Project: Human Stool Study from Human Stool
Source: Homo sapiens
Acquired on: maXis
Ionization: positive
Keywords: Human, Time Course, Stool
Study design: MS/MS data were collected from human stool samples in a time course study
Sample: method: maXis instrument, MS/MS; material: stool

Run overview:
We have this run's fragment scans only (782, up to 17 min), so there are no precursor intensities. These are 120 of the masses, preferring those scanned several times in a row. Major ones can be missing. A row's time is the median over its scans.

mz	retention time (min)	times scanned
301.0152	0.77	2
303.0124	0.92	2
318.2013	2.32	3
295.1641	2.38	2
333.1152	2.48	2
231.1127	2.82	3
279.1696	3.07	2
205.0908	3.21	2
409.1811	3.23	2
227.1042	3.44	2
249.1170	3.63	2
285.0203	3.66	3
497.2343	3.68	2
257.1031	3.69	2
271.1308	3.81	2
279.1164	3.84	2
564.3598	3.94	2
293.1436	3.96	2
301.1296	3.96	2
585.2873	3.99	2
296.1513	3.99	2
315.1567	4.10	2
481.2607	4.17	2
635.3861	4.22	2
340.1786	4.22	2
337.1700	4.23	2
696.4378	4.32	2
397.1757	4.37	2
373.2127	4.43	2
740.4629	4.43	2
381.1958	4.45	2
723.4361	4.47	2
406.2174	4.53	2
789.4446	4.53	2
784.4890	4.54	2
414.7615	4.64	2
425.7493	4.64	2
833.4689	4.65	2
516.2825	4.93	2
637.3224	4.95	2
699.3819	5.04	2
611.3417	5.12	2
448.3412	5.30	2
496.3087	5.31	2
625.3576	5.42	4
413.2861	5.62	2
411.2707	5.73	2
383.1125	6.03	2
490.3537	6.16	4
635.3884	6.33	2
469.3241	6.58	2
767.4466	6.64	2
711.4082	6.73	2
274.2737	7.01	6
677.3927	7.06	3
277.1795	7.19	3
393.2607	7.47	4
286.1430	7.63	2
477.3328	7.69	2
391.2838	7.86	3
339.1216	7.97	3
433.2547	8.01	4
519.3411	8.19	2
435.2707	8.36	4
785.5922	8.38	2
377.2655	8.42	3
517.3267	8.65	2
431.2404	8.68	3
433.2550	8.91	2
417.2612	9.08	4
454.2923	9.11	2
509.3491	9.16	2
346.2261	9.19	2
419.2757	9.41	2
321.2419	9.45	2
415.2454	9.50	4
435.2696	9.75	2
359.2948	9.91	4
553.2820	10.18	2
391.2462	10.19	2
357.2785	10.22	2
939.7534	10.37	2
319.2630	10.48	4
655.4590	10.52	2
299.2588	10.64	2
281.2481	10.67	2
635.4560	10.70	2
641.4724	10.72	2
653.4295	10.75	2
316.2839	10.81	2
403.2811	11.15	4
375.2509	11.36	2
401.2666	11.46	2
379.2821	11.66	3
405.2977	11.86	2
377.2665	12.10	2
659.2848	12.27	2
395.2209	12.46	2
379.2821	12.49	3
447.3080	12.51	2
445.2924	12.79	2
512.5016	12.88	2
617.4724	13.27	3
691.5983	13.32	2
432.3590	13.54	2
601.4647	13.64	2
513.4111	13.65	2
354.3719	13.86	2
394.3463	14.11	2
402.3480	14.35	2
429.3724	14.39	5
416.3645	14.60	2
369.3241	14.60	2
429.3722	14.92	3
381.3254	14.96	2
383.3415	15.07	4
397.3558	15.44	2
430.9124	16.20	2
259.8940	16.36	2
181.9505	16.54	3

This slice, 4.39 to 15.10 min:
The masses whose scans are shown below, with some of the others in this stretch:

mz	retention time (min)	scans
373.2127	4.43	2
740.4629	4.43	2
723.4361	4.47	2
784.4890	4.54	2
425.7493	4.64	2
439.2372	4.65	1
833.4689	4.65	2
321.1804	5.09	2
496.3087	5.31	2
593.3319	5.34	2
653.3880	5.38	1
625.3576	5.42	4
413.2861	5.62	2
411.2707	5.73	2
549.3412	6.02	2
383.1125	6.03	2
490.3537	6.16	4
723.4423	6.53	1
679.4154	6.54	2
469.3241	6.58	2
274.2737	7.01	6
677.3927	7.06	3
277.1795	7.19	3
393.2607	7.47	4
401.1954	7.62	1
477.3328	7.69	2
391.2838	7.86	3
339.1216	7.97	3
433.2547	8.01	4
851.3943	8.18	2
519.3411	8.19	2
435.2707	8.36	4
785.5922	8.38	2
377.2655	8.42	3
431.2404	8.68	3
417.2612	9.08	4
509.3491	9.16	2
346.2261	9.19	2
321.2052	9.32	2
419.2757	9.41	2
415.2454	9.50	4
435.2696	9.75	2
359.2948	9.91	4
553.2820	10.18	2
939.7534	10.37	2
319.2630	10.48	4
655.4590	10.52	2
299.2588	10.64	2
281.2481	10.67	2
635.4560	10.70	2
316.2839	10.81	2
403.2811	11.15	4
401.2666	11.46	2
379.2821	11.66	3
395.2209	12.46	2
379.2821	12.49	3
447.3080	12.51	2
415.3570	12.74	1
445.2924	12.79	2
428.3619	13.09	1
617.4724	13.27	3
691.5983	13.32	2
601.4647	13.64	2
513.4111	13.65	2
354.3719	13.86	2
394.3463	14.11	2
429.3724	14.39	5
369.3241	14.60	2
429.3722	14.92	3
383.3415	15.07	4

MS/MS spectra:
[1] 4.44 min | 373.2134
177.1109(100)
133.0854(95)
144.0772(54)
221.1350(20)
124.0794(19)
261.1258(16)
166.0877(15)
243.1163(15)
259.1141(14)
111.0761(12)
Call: Candidate ion formulas, none certain: C21H29N2O4+, score 0.09.

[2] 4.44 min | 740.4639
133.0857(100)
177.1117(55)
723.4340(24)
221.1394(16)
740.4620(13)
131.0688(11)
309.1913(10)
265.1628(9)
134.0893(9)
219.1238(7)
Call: [M+NH4]+ of C32H66O17; best candidate, uncertain: HO-PEG16-OH, OCCOCCOCCOCCOCCOCCOCCOCCOCCOCCOCCOCCOCCOCCOCCOCCO. Confidence 0.66. Class: Organooxygen compounds.
Fragment ions: 131.0688 = C6H11O3+ | 133.0857 = C6H13O3+ | 177.1117 = C8H17O4+ | 219.1238 = C10H19O5+ | 221.1394 = C10H21O5+ | 265.1628 = C12H25O6+ | 309.1913 = C14H29O7+ | 723.4340 = C32H67O17+ loss of NH3 | 740.4620 = C32H70NO17+ (precursor)
Possible structures for C32H66O17 [M+NH4]+ (probability): HO-PEG16-OH, OCCOCCOCCOCCOCCOCCOCCOCCOCCOCCOCCOCCOCCOCCOCCOCCO, p=0.66 | something else, p=0.34

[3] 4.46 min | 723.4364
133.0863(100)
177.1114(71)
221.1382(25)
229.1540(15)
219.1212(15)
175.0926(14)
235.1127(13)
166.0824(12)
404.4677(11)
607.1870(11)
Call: Appears at about the same time as scan 2, and together they fit one molecule, C32H66O17, as [M+NH4]+ there and [M+H]+ here. Likely HO-PEG16-OH, OCCOCCOCCOCCOCCOCCOCCOCCOCCOCCOCCOCCOCCOCCOCCOCCO (C32H66O17, [M+H]+). Confidence 0.86.
Fragment ions: 133.0863 = C6H13O3+ (*CCOCCOCCO) | 177.1114 = C8H17O4+ (*CCOCCOCCOCCO) | 219.1212 = C10H19O5+ | 221.1382 = C10H21O5+ (*CCOCCOCCOCCOCCO) | 235.1127 = C17H15O+
Possible structures for C32H66O17 [M+H]+ (probability): HO-PEG16-OH, OCCOCCOCCOCCOCCOCCOCCOCCOCCOCCOCCOCCOCCOCCOCCOCCO, p=0.86 | something else, p=0.14

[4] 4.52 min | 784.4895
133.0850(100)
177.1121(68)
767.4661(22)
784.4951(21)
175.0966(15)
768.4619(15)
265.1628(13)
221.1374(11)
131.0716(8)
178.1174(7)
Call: [M+NH4]+ of C34H70O18; probably HO-PEG17-OH, OCCOCCOCCOCCOCCOCCOCCOCCOCCOCCOCCOCCOCCOCCOCCOCCOCCO or a near isomer. Confidence 0.72. Class: Organooxygen compounds.
Fragment ions: 131.0716 = C6H11O3+ | 133.0850 = C6H13O3+ | 175.0966 = C8H15O4+ | 177.1121 = C8H17O4+ | 221.1374 = C10H21O5+ | 265.1628 = C12H25O6+ | 767.4661 = C34H71O18+ loss of NH3 | 768.4619 = C33H70NO18+ loss of CH4 | 784.4951 = C34H74NO18+ (precursor)
Possible structures for C34H70O18 [M+NH4]+ (probability): HO-PEG17-OH, OCCOCCOCCOCCOCCOCCOCCOCCOCCOCCOCCOCCOCCOCCOCCOCCOCCO, p=0.34 | something else, p=0.66

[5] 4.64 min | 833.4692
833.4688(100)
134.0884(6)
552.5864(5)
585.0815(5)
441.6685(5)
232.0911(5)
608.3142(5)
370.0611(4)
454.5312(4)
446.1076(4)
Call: Tentative composition C36H74NaO19+. This ion alone may not settle the call.

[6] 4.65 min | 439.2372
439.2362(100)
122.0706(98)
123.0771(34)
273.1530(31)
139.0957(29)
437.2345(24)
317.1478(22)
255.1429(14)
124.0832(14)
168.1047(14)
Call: Unknown.

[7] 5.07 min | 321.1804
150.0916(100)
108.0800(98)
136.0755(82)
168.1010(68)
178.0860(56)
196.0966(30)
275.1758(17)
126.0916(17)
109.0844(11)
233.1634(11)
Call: Ion C17H25N2O4+, likely [M+H]+ of C17H24N2O4; structure open. Confidence 0.89.
Fragment ions: 108.0800 = C7H10N+ | 126.0916 = C7H12NO+ | 136.0755 = C8H10NO+ | 150.0916 = C9H12NO+ | 168.1010 = C9H14NO2+ | 178.0860 = C10H12NO2+ | 196.0966 = C10H14NO3+ | 233.1634 = C14H21N2O+ loss of C3H4O3 | 275.1758 = C16H23N2O2+ loss of CH2O2

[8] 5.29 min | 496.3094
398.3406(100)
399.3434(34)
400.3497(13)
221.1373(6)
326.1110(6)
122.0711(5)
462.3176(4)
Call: Tentative composition C27H46NO5S+. Confidence 0.80. Class: Steroids and steroid derivatives.
Fragment ions: 398.3406 = C27H44NO+ loss of H2O4S | 462.3176 = C27H44NO5+ loss of H2S
Possible structures for C27H45NO5S [M+H]+ (probability): CC(C)CCCC(C)C1CCC2C3CC(=NO)C4=CC(OS(=O)(=O)O)CCC4(C)C3CCC12C, p=0.39 | CC(C)CCCC(C)C1CCC2C3C(OS(=O)(=O)O)CC4=CC(=O)NCCC4(C)C3CCC12C (in silico), p=0.03 | something else, p=0.58

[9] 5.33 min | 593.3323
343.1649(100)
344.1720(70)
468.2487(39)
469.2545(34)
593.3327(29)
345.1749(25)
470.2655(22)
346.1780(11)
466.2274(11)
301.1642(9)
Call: Ion C33H45N4O6+, likely [M+H]+ of C33H44N4O6; structure open. Confidence 0.83. Class: Tetrapyrroles and derivatives.
Fragment ions: 466.2274 = C26H32N3O5+ | 469.2545 = C28H37O6+ | 593.3327 = C33H45N4O6+ (precursor)
Possible structures for C33H44N4O6 [M+H]+ (probability): CCC1=C(C)C(=O)NC1CC1=NC(=Cc2[nH]c(CC3NC(=O)C(CC)C3C)c(C)c2CCC(=O)O)C(CCC(=O)O)=C1C (in silico), p=0.12 | CCC=C(C)C(Cc1[nH]c(C=C2N=C(CC3NC(=O)C(C)=C3CC)C(C)=C2CCC(=O)O)c(CCC(=O)O)c1C)NC=O, p=0.04 | something else, p=0.84

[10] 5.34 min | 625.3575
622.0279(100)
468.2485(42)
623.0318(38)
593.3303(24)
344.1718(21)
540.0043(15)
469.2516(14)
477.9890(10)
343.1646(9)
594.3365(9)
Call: Composition C34H49N4O7+; not identified further. This scan alone may not settle the call. Some main peaks are unassigned, so the spectrum may be mixed.

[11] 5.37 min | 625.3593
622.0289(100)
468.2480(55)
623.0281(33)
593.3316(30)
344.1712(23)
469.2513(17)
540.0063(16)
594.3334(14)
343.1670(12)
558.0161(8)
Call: Composition C34H49N4O7+; not identified further. This scan alone may not settle the call. Some main peaks are unassigned, so the spectrum may be mixed.

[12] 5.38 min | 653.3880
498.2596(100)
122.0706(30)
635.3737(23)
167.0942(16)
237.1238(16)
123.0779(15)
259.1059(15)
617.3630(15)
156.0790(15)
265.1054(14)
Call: Neutral losses: H2O to 635.3737, 2 H2O to 617.3630.

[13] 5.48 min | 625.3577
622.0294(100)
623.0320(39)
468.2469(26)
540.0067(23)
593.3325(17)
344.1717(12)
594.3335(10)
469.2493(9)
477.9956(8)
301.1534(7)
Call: Tentative composition C34H49N4O7+. This scan alone may not settle the call. Some main peaks are unassigned, so the spectrum may be mixed.

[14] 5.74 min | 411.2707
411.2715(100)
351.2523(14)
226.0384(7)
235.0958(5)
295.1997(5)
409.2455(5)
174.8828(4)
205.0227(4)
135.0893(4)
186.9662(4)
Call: Neutral losses: C2H4O2 to 351.2523.

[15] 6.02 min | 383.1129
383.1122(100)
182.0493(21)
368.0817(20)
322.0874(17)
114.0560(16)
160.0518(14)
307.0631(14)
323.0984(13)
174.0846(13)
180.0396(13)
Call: Composition C21H19O7+; not identified further. This scan alone may not settle the call.

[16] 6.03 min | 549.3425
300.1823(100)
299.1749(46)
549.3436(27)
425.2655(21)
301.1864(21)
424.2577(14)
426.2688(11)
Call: Ion C32H45N4O4+, likely [M+H]+ of C32H44N4O4; structure open. Confidence 0.82. Class: Tetrapyrroles and derivatives. This scan alone may not settle the call.
Fragment ions: 299.1749 = C18H23N2O2+ | 425.2655 = C27H37O4+ | 549.3436 = C32H45N4O4+ (precursor)

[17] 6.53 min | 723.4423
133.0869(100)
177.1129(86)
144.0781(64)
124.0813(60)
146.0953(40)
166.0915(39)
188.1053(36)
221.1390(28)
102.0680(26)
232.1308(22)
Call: [M+H]+ of C32H66O17; probably HO-PEG16-OH, OCCOCCOCCOCCOCCOCCOCCOCCOCCOCCOCCOCCOCCOCCOCCOCCO or a near isomer. Confidence 0.89.
Fragment ions: 133.0869 = C6H13O3+ | 177.1129 = C8H17O4+ | 221.1390 = C10H21O5+
Possible structures for C32H66O17 [M+H]+ (probability): HO-PEG16-OH, OCCOCCOCCOCCOCCOCCOCCOCCOCCOCCOCCOCCOCCOCCOCCOCCO, p=0.44 | something else, p=0.56

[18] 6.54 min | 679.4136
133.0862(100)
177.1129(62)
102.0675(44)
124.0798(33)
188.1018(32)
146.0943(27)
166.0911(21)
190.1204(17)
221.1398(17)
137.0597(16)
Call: [M+H]+ of C30H62O16; best candidate, uncertain: HO-PEG15-OH, OCCOCCOCCOCCOCCOCCOCCOCCOCCOCCOCCOCCOCCOCCOCCO. Confidence 0.57. Class: Organooxygen compounds. This scan alone may not settle the call.
Fragment ions: 133.0862 = C6H13O3+ | 137.0597 = C8H9O2+ | 177.1129 = C8H17O4+ | 221.1398 = C10H21O5+
Possible structures for C30H62O16 [M+H]+ (probability): HO-PEG15-OH, OCCOCCOCCOCCOCCOCCOCCOCCOCCOCCOCCOCCOCCOCCOCCO, p=0.57 | something else, p=0.43

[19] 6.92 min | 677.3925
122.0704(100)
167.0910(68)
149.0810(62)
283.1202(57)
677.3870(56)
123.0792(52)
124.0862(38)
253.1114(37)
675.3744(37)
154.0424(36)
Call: Candidate ion formulas, none certain: C38H53N4O7+, score 0.10.

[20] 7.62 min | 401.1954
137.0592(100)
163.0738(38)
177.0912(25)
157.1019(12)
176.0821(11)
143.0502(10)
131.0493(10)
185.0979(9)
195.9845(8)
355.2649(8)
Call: Ion C23H29O6+, likely [M+H]+ of C23H28O6; structure open. Confidence 0.79.
Fragment ions: 131.0493 = C9H7O+ | 137.0592 = C8H9O2+ | 143.0502 = C10H7O+ | 157.1019 = C12H13+ | 163.0738 = C10H11O2+ | 177.0912 = C11H13O2+

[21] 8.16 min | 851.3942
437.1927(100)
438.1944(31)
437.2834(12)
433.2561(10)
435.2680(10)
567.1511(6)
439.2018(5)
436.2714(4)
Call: Tentative composition C48H60NaO12+. Confidence 0.79.

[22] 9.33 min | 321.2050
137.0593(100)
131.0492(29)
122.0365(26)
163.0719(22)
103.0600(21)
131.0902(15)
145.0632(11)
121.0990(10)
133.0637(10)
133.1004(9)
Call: Ion C19H29O4+, likely [M+H]+ of C19H28O4; structure open. Confidence 0.78.
Fragment ions: 131.0492 = C9H7O+ | 133.0637 = C9H9O+ | 133.1004 = C10H13+ | 137.0593 = C8H9O2+ | 145.0632 = C10H9O+

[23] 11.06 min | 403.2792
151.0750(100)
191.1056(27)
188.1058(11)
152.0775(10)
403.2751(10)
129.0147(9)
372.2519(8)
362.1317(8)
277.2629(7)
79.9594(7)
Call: Tentative composition C25H39O4+. This scan alone may not settle the call. Confidence 0.65.
Fragment ions: 151.0750 = C9H11O2+ | 191.1056 = C12H15O2+

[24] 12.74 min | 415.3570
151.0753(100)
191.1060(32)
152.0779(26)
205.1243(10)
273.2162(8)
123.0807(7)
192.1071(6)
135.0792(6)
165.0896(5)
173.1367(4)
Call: Tentative composition C28H47O2+. Confidence 0.87. Class: Prenol lipids.
Fragment ions: 123.0807 = C8H11O+ | 135.0792 = C9H11O+ | 151.0753 = C9H11O2+ | 165.0896 = C10H13O2+ | 191.1060 = C12H15O2+ | 205.1243 = C13H17O2+
Possible structures for C28H46O2 [M+H]+ (probability): CC(C)=CCCC(C)CCCC(C)CCCC1(C)CCc2cc(O)c(C)c(C)c2O1, p=0.28 | CC(C)=CCCC(C)CCCC(C)CCCC1(C)CCc2c(C)c(O)cc(C)c2O1, p=0.13 | something else, p=0.59

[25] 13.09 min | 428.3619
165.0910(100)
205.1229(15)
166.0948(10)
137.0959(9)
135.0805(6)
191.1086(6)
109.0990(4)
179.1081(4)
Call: Tentative composition C29H47O2+. The selected precursor is its M+1 isotope peak. Confidence 0.57.

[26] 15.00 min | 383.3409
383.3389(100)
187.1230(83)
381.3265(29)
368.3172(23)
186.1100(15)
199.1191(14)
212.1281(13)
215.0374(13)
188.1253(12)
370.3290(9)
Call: Tentative composition C26H43N2+.

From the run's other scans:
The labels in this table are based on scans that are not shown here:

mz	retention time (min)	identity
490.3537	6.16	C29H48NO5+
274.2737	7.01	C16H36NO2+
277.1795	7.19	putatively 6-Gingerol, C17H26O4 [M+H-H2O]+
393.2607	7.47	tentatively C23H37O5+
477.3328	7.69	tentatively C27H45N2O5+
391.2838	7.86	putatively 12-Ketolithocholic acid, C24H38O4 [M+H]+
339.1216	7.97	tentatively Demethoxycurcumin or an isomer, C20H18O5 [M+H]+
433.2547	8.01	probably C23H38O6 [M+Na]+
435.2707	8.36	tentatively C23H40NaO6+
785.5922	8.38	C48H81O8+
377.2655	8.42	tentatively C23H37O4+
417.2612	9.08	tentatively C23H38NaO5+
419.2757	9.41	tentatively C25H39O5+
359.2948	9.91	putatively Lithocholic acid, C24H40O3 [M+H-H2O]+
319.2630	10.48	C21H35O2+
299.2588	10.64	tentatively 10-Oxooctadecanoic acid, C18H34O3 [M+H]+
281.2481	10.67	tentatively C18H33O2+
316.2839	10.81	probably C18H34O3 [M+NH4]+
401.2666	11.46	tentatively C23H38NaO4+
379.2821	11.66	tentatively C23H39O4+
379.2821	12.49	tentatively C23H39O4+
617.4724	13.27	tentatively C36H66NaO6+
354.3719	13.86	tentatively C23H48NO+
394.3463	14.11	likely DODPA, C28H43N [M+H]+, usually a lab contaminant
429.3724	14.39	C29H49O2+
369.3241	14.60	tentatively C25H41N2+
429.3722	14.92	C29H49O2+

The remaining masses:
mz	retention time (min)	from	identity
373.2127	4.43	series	likely an ethoxylated polymer, one of a series 44.026 Da apart in neutral mass
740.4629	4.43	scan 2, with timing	probably [M+NH4]+ of the molecule that gives 723.4361 (likely HO-PEG16-OH), usually a lab contaminant
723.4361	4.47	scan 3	likely HO-PEG16-OH, C32H66O17 [M+H]+, usually a lab contaminant
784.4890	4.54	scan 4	likely HO-PEG17-OH or an isomer, C34H70O18 [M+NH4]+, usually a lab contaminant
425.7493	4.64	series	likely an ethoxylated polymer, one of a series 44.026 Da apart in neutral mass
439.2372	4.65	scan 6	unknown
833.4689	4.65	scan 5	tentatively C36H74NaO19+
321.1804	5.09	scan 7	probably C17H24N2O4 [M+H]+
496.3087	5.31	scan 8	tentatively C27H46NO5S+
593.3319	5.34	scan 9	probably C33H44N4O6 [M+H]+
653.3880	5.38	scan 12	unknown
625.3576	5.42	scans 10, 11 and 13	probably C34H49N4O7+ (the spectrum may be mixed)
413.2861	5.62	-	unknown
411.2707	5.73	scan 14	unknown
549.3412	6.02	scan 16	probably C32H44N4O4 [M+H]+
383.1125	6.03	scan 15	probably C21H19O7+
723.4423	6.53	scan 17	likely HO-PEG16-OH or an isomer, C32H66O17 [M+H]+, usually a lab contaminant
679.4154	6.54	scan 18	tentatively HO-PEG15-OH, C30H62O16 [M+H]+, usually a lab contaminant
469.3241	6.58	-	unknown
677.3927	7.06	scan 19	unknown
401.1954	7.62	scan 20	probably C23H28O6 [M+H]+
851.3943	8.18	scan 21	tentatively C48H60NaO12+
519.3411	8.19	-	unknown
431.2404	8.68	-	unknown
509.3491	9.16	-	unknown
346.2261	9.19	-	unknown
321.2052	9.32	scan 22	probably C19H28O4 [M+H]+
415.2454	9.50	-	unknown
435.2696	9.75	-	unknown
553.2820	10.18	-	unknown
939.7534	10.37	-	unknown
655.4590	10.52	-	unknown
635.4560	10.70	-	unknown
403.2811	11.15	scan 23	tentatively C25H39O4+
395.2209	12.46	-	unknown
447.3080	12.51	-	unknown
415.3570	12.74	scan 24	tentatively C28H47O2+
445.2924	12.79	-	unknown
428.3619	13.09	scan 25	perhaps an isotope peak of C29H47O2+
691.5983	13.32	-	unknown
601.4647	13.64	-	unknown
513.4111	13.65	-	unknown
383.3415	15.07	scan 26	tentatively C26H43N2+

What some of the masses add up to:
- At 4.47 min, 2 masses probably come from one molecule, likely HO-PEG16-OH (C32H66O17), usually a lab contaminant: 723.4361 [M+H]+ and 740.4629 [M+NH4]+.